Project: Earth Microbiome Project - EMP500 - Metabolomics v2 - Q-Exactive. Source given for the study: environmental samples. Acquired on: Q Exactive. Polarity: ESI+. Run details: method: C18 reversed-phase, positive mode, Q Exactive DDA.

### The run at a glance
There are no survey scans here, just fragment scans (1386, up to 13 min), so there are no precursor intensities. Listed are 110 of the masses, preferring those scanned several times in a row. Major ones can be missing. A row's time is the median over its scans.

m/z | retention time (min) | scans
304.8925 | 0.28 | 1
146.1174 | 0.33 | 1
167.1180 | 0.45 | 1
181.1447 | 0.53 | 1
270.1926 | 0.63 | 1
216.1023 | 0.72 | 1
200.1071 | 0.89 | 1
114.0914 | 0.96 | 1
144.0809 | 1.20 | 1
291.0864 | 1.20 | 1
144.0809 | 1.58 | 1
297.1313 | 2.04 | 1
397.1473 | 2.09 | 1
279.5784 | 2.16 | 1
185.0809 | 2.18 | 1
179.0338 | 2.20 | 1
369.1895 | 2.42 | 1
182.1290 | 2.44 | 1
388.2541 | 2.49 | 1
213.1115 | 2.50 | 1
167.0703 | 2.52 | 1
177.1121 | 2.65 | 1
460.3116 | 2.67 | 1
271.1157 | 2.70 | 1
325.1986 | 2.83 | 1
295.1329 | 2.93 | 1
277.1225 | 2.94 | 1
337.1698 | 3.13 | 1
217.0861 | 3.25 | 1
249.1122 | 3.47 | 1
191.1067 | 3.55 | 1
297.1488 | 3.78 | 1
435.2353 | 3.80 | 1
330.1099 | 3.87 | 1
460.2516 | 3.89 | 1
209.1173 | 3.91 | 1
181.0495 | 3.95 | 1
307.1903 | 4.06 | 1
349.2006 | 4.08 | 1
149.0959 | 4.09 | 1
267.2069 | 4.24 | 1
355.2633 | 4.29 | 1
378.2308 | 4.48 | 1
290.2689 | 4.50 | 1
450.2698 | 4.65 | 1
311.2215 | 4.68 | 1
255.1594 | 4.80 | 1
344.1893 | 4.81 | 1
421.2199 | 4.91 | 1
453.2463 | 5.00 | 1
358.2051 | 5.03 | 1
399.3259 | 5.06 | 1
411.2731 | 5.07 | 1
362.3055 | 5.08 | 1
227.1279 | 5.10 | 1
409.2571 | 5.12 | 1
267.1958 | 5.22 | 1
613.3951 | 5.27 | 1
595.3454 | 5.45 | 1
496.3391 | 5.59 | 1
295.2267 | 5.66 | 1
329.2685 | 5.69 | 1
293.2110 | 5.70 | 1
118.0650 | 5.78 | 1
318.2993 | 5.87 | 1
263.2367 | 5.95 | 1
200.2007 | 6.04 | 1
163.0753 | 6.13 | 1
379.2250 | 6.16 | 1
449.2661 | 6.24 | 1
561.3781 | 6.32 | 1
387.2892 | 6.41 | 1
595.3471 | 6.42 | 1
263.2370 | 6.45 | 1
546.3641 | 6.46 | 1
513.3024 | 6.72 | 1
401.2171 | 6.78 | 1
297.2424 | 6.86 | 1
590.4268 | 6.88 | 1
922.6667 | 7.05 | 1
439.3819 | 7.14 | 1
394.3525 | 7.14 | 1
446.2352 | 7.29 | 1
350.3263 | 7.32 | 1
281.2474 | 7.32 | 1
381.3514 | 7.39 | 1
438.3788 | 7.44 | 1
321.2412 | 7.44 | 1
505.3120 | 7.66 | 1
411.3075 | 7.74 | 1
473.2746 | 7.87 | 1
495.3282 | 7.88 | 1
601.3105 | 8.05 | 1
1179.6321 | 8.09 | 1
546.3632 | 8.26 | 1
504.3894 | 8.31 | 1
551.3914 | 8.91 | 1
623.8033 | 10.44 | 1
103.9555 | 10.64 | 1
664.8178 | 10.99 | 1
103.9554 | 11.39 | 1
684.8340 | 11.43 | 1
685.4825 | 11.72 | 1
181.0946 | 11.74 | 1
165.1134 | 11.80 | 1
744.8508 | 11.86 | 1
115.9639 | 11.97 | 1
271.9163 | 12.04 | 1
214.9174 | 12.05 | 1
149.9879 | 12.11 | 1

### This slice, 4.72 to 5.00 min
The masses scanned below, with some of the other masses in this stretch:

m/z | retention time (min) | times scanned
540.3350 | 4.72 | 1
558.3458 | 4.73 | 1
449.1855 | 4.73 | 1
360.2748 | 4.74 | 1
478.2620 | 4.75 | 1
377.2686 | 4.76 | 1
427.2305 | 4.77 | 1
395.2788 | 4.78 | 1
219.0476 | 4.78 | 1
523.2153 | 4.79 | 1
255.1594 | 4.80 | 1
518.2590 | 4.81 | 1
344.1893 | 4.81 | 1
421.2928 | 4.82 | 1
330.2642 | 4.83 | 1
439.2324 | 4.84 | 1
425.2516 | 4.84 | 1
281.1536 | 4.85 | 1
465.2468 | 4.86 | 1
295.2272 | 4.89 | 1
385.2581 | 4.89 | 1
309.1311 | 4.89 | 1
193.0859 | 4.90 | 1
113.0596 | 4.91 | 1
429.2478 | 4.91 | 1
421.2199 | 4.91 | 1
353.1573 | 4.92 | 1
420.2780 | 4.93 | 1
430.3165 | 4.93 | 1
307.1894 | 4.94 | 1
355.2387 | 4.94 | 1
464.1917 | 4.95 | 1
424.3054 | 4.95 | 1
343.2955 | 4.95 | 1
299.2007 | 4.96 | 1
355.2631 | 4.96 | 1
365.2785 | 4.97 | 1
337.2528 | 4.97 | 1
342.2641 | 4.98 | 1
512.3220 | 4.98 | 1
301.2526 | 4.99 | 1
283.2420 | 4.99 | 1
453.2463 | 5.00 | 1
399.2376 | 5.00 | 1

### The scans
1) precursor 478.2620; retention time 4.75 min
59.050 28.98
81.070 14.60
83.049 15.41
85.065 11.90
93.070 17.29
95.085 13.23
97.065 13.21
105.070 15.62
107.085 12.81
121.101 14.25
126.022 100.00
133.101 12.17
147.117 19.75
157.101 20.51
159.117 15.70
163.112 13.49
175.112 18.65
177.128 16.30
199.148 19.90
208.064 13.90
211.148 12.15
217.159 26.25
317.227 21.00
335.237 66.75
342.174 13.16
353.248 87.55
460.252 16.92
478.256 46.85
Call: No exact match. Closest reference: taurohyocholic acid, CC(CCC(=O)NCCS(=O)(=O)O)C1CCC2C3C(O)C(O)C4CC(O)CCC4(C)C3CCC12C ([M+H-2H2O]+ 480.2778), shifted by -2.0157 (-H2). That gives C26H40NO5S+. The scaffold is a hypothesis.

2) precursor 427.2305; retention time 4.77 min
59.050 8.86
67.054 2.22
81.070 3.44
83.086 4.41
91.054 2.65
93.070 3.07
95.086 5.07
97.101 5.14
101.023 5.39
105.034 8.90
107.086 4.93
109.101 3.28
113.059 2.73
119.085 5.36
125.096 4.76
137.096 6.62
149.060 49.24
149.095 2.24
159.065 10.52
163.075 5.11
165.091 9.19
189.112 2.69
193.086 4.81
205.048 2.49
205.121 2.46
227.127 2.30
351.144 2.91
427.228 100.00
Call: By mass alone: 165.091 C10H13O2+, 159.065 C7H11O4+, 137.096 C9H13O+, 101.023 C4H5O3+, 59.050 C3H7O+. Formula candidates: C26H35O3S+ 0.29; C20H36NaO8+ 0.26.

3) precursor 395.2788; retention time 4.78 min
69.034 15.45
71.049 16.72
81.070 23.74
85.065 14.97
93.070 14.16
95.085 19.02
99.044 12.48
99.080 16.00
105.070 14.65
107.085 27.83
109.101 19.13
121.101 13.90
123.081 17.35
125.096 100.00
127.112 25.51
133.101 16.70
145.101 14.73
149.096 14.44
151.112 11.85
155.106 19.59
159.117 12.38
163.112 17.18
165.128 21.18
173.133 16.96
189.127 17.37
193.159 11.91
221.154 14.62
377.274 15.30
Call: The ion is C23H39O5+. This scan alone may not settle the call.

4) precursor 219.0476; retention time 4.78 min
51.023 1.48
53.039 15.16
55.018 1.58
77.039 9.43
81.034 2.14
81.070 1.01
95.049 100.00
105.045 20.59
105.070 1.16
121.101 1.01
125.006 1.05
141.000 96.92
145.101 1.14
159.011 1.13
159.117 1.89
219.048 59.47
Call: Losses from the precursor: C6H6 to 141.000. [M+H]+ of C12H10O2S, probably Diphenylsulfone, O=S(=O)(c1ccccc1)c1ccccc1. Likely class: Benzene and substituted derivatives.
Structure candidates for C12H10O2S [M+H]+, most likely first:
- Diphenylsulfone, O=S(=O)(c1ccccc1)c1ccccc1 (0.90)
- something else (0.10)

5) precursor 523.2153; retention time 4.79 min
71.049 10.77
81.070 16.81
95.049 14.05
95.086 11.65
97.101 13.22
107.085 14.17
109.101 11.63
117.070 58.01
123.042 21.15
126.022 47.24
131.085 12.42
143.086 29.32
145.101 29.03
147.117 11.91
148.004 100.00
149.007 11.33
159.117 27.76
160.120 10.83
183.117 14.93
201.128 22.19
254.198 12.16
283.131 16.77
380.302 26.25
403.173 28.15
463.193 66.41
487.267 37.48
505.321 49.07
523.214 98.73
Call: Losses from the precursor: C2H4O2 to 463.193. Ion formula probably C24H36NaO11+.

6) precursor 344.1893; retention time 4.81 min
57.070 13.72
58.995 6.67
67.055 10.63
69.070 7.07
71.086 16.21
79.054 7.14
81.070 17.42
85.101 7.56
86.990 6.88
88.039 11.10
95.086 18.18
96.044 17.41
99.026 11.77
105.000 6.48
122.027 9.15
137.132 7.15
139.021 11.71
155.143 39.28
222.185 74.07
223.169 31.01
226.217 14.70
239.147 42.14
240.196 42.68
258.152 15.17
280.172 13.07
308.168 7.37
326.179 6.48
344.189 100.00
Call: C17H30NO4S+; most likely C17H29NO4S as [M+H]+. No structure assigned. Likely class: Carboxylic acids and derivatives.

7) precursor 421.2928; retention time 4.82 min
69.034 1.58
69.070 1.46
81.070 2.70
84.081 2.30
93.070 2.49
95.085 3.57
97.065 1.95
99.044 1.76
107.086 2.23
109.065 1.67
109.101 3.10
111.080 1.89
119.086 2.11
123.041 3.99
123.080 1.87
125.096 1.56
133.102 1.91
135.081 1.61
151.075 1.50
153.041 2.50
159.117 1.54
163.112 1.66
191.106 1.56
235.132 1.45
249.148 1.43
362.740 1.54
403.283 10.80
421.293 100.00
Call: Losses from the precursor: H2O to 403.283. By mass alone: 109.101 C8H13+, 95.085 C7H11+, 93.070 C7H9+, 84.081 C5H10N+, 81.070 C6H9+.

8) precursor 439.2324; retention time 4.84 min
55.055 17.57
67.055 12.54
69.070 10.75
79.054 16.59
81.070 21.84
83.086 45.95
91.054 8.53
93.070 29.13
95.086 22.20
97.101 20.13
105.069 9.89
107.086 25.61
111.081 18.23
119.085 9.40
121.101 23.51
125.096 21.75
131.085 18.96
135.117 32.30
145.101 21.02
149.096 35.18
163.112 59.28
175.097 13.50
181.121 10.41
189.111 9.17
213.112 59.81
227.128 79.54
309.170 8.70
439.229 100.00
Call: By mass alone: 163.112 C11H15O+, 149.096 C10H13O+, 135.117 C10H15+, 93.070 C7H9+, 83.086 C6H11+. Formula candidates: C23H35O8+ 0.89.

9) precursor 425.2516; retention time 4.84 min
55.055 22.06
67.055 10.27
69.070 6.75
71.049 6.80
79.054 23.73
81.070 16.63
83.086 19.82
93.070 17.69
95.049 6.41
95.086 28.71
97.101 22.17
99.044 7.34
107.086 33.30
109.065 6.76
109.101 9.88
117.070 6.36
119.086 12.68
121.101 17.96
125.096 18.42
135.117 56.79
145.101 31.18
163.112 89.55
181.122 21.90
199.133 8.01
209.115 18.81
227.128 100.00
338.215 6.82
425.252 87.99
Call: C23H37O7+; most likely C23H36O7 as [M+H]+. No structure assigned.

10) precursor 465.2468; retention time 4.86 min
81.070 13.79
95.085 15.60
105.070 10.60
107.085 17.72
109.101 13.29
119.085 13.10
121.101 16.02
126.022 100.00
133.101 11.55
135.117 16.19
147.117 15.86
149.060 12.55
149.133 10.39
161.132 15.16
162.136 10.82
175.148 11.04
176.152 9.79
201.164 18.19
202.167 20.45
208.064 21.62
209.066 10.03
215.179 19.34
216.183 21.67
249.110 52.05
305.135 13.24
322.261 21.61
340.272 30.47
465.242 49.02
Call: C23H38NaO8+; most likely C23H38O8 as [M+Na]+. No structure assigned. This scan alone may not settle the call.

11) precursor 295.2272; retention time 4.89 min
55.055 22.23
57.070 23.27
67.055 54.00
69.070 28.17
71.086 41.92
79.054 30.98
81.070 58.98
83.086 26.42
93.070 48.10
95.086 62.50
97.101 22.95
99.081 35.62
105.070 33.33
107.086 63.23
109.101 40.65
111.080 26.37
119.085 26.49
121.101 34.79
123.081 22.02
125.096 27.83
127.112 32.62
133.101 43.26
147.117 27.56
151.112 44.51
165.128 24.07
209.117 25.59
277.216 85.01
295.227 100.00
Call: Losses from the precursor: H2O to 277.216. C18H31O3+; most likely C18H30O3 as [M+H]+. No structure assigned. Likely class: Fatty Acyls.

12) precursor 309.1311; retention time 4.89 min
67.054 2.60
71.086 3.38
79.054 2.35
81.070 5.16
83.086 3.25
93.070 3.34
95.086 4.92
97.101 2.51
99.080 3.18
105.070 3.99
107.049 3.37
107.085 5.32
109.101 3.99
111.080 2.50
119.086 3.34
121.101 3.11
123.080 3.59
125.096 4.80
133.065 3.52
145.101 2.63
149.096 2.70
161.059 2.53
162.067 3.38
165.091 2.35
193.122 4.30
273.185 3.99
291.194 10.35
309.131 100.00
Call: Ion formula probably C14H22NaO6+.

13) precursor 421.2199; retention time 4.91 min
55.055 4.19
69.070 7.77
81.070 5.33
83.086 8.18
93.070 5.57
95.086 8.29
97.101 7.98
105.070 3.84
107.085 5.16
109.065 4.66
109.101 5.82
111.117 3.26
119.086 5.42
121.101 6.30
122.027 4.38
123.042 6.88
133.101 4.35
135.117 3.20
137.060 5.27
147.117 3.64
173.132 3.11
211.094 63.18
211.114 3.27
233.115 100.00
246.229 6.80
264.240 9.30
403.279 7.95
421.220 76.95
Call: C21H34NaO7+; most likely C21H34O7 as [M+Na]+. No structure assigned. This scan alone may not settle the call.

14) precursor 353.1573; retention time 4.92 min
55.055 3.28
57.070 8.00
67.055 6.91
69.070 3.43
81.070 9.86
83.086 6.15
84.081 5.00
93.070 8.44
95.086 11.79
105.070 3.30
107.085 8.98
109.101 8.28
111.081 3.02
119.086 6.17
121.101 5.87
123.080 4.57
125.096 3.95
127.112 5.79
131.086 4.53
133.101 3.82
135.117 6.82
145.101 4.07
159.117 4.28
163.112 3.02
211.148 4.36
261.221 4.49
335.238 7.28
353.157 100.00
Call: By mass alone: 109.101 C8H13+, 107.085 C8H11+, 95.086 C7H11+, 93.070 C7H9+, 81.070 C6H9+.

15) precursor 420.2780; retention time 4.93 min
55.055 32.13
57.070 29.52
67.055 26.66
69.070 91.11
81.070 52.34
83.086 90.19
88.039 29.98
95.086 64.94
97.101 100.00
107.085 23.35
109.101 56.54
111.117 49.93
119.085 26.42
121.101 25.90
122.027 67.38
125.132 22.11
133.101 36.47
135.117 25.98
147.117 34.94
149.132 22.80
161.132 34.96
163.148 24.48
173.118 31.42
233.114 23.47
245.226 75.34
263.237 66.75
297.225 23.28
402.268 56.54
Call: C21H42NO5S+; most likely C21H41NO5S as [M+H]+. No structure assigned.

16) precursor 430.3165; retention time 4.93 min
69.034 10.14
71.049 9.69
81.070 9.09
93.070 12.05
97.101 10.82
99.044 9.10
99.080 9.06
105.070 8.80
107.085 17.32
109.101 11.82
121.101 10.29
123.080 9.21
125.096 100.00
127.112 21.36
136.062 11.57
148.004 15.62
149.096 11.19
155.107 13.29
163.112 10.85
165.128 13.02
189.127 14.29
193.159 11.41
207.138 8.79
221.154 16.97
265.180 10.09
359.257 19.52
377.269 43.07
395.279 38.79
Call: Losses from the precursor: H2O + NH3 to 395.279. C23H44NO6+; most likely C23H40O6 as [M+NH4]+. No structure assigned.

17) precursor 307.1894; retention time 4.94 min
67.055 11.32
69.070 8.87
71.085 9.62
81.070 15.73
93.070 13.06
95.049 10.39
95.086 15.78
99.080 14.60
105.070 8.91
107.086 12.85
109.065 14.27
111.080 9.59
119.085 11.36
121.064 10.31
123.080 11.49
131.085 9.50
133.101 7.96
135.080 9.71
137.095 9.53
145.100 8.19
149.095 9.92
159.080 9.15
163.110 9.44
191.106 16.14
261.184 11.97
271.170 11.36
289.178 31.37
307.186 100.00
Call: Losses from the precursor: H2O to 289.178, CH2O2 to 261.184. By mass alone: 109.065 C7H9O+, 99.080 C6H11O+, 95.086 C7H11+, 93.070 C7H9+, 81.070 C6H9+.

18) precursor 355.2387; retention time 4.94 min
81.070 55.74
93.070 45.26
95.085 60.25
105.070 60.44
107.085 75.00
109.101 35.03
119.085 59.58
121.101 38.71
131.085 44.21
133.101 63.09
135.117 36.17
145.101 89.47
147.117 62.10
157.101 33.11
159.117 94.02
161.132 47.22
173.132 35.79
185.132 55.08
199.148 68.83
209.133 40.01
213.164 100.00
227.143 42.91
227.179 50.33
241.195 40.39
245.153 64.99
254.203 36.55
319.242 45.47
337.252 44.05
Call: Ion formula probably C22H31N2O2+. This scan alone may not settle the call.

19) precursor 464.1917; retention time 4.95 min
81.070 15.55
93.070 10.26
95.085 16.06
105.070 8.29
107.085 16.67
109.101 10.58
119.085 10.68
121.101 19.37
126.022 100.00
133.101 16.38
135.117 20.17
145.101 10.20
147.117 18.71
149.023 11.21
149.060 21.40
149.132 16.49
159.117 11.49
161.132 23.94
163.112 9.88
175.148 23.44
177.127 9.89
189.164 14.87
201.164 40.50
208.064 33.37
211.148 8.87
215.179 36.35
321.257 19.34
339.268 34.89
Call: C23H30NO9+; most likely C23H26O9 as [M+NH4]+. No structure assigned. This scan alone may not settle the call.

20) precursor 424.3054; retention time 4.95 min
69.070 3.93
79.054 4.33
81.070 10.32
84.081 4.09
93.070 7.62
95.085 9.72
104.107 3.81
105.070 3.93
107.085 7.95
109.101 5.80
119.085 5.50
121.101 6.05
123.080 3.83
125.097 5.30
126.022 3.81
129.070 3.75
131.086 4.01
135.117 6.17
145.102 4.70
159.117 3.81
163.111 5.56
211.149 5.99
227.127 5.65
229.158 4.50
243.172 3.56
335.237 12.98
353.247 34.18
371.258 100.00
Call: Formula C24H38O5, ion [M+NH4]+. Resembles 3-Dehydrocholic acid (CC(CCC(=O)O)C1CCC2C3C(O)CC4CC(=O)CCC4(C)C3CC(O)C12C) but not peak for peak; possibly an isomer. Class: Lipids and lipid-like molecules / Steroids and steroid derivatives.

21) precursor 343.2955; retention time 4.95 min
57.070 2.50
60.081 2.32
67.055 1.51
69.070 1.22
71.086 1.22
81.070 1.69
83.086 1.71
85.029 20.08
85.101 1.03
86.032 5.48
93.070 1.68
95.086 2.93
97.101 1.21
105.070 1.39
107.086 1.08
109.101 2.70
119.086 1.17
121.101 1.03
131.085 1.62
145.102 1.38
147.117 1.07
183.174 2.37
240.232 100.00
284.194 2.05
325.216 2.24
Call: Level 3: C19H39N2O3 | [M]+ | Lauramidopropyl betaine or isomer | CCCCCCCCCCCC(=O)NCCC[N+](C)(C)CC(=O)O Branching and double-bond position are not determined by this spectrum. Class: Organic acids and derivatives / Carboxylic acids and derivatives.

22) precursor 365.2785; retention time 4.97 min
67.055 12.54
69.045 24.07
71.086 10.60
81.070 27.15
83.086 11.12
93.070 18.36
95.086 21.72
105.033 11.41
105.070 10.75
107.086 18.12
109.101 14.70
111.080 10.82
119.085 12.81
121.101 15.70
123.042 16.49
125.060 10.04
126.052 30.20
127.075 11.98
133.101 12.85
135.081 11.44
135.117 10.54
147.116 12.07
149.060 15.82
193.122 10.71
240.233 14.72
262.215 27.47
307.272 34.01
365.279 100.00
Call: Likely Lauramidopropyl betaine, CCCCCCCCCCCC(=O)NCCC[N+](C)(C)CC(=O)[O-] or a close isomer (C19H38N2O3, [M+Na]+). This scan alone may not settle the call.

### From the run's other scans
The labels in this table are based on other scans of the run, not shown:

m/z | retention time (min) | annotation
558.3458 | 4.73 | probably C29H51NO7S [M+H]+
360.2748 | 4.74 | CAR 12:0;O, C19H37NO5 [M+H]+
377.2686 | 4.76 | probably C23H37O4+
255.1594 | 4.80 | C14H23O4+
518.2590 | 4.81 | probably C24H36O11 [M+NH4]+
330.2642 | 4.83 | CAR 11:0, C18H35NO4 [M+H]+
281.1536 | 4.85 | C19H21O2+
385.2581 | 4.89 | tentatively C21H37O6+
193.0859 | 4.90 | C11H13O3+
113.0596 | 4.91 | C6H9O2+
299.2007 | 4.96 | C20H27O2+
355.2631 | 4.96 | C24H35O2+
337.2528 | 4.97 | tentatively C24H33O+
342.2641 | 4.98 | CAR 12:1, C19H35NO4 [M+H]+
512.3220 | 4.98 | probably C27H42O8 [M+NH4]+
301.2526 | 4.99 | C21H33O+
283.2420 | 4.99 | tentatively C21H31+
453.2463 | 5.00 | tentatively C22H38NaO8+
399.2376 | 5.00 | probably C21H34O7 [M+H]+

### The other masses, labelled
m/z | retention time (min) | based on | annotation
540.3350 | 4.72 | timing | probably [M+H-H2O]+ of the molecule that gives 558.3458 (C29H51NO7S)
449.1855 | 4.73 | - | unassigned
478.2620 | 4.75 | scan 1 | C26H40NO5S+
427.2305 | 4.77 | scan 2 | unassigned
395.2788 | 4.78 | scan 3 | probably C23H39O5+
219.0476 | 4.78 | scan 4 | likely Diphenylsulfone, C12H10O2S [M+H]+, usually a lab contaminant
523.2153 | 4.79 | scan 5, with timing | probably [M+Na]+ of the molecule that gives 518.2590 (C24H36O11)
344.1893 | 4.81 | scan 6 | probably C17H29NO4S [M+H]+
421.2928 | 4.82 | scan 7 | unassigned
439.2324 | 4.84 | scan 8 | unassigned
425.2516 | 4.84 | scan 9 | probably C23H36O7 [M+H]+
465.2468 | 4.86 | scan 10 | probably C23H38O8 [M+Na]+
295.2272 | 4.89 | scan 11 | probably C18H30O3 [M+H]+
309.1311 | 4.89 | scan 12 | tentatively C14H22NaO6+
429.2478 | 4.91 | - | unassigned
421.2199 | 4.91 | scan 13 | probably C21H34O7 [M+Na]+
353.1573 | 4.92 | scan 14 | unassigned
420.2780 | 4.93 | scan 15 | probably C21H41NO5S [M+H]+
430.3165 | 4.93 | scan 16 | probably C23H40O6 [M+NH4]+
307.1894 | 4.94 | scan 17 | unassigned
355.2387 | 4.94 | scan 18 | tentatively C22H31N2O2+
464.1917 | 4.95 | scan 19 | probably C23H26O9 [M+NH4]+
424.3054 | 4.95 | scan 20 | tentatively 3-Dehydrocholic acid or an isomer, C24H38O5 [M+NH4]+
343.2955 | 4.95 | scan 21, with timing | tentatively Lauramidopropyl betaine or an isomer, C19H39N2O3 [M]+, usually a lab contaminant, though it may just be [M+H]+ of the molecule that gives 365.2785 (likely Lauramidopropyl betaine or an isomer), usually a lab contaminant
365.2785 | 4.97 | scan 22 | likely Lauramidopropyl betaine or an isomer, C19H38N2O3 [M+Na]+, usually a lab contaminant

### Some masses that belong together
- At 4.73 min, 2 masses probably come from one molecule, C29H51NO7S: 558.3458 [M+H]+ and 540.3350 [M+H-H2O]+.
- At 4.81 min, 2 masses probably come from one molecule, C24H36O11: 518.2590 [M+NH4]+ and 523.2153 [M+Na]+.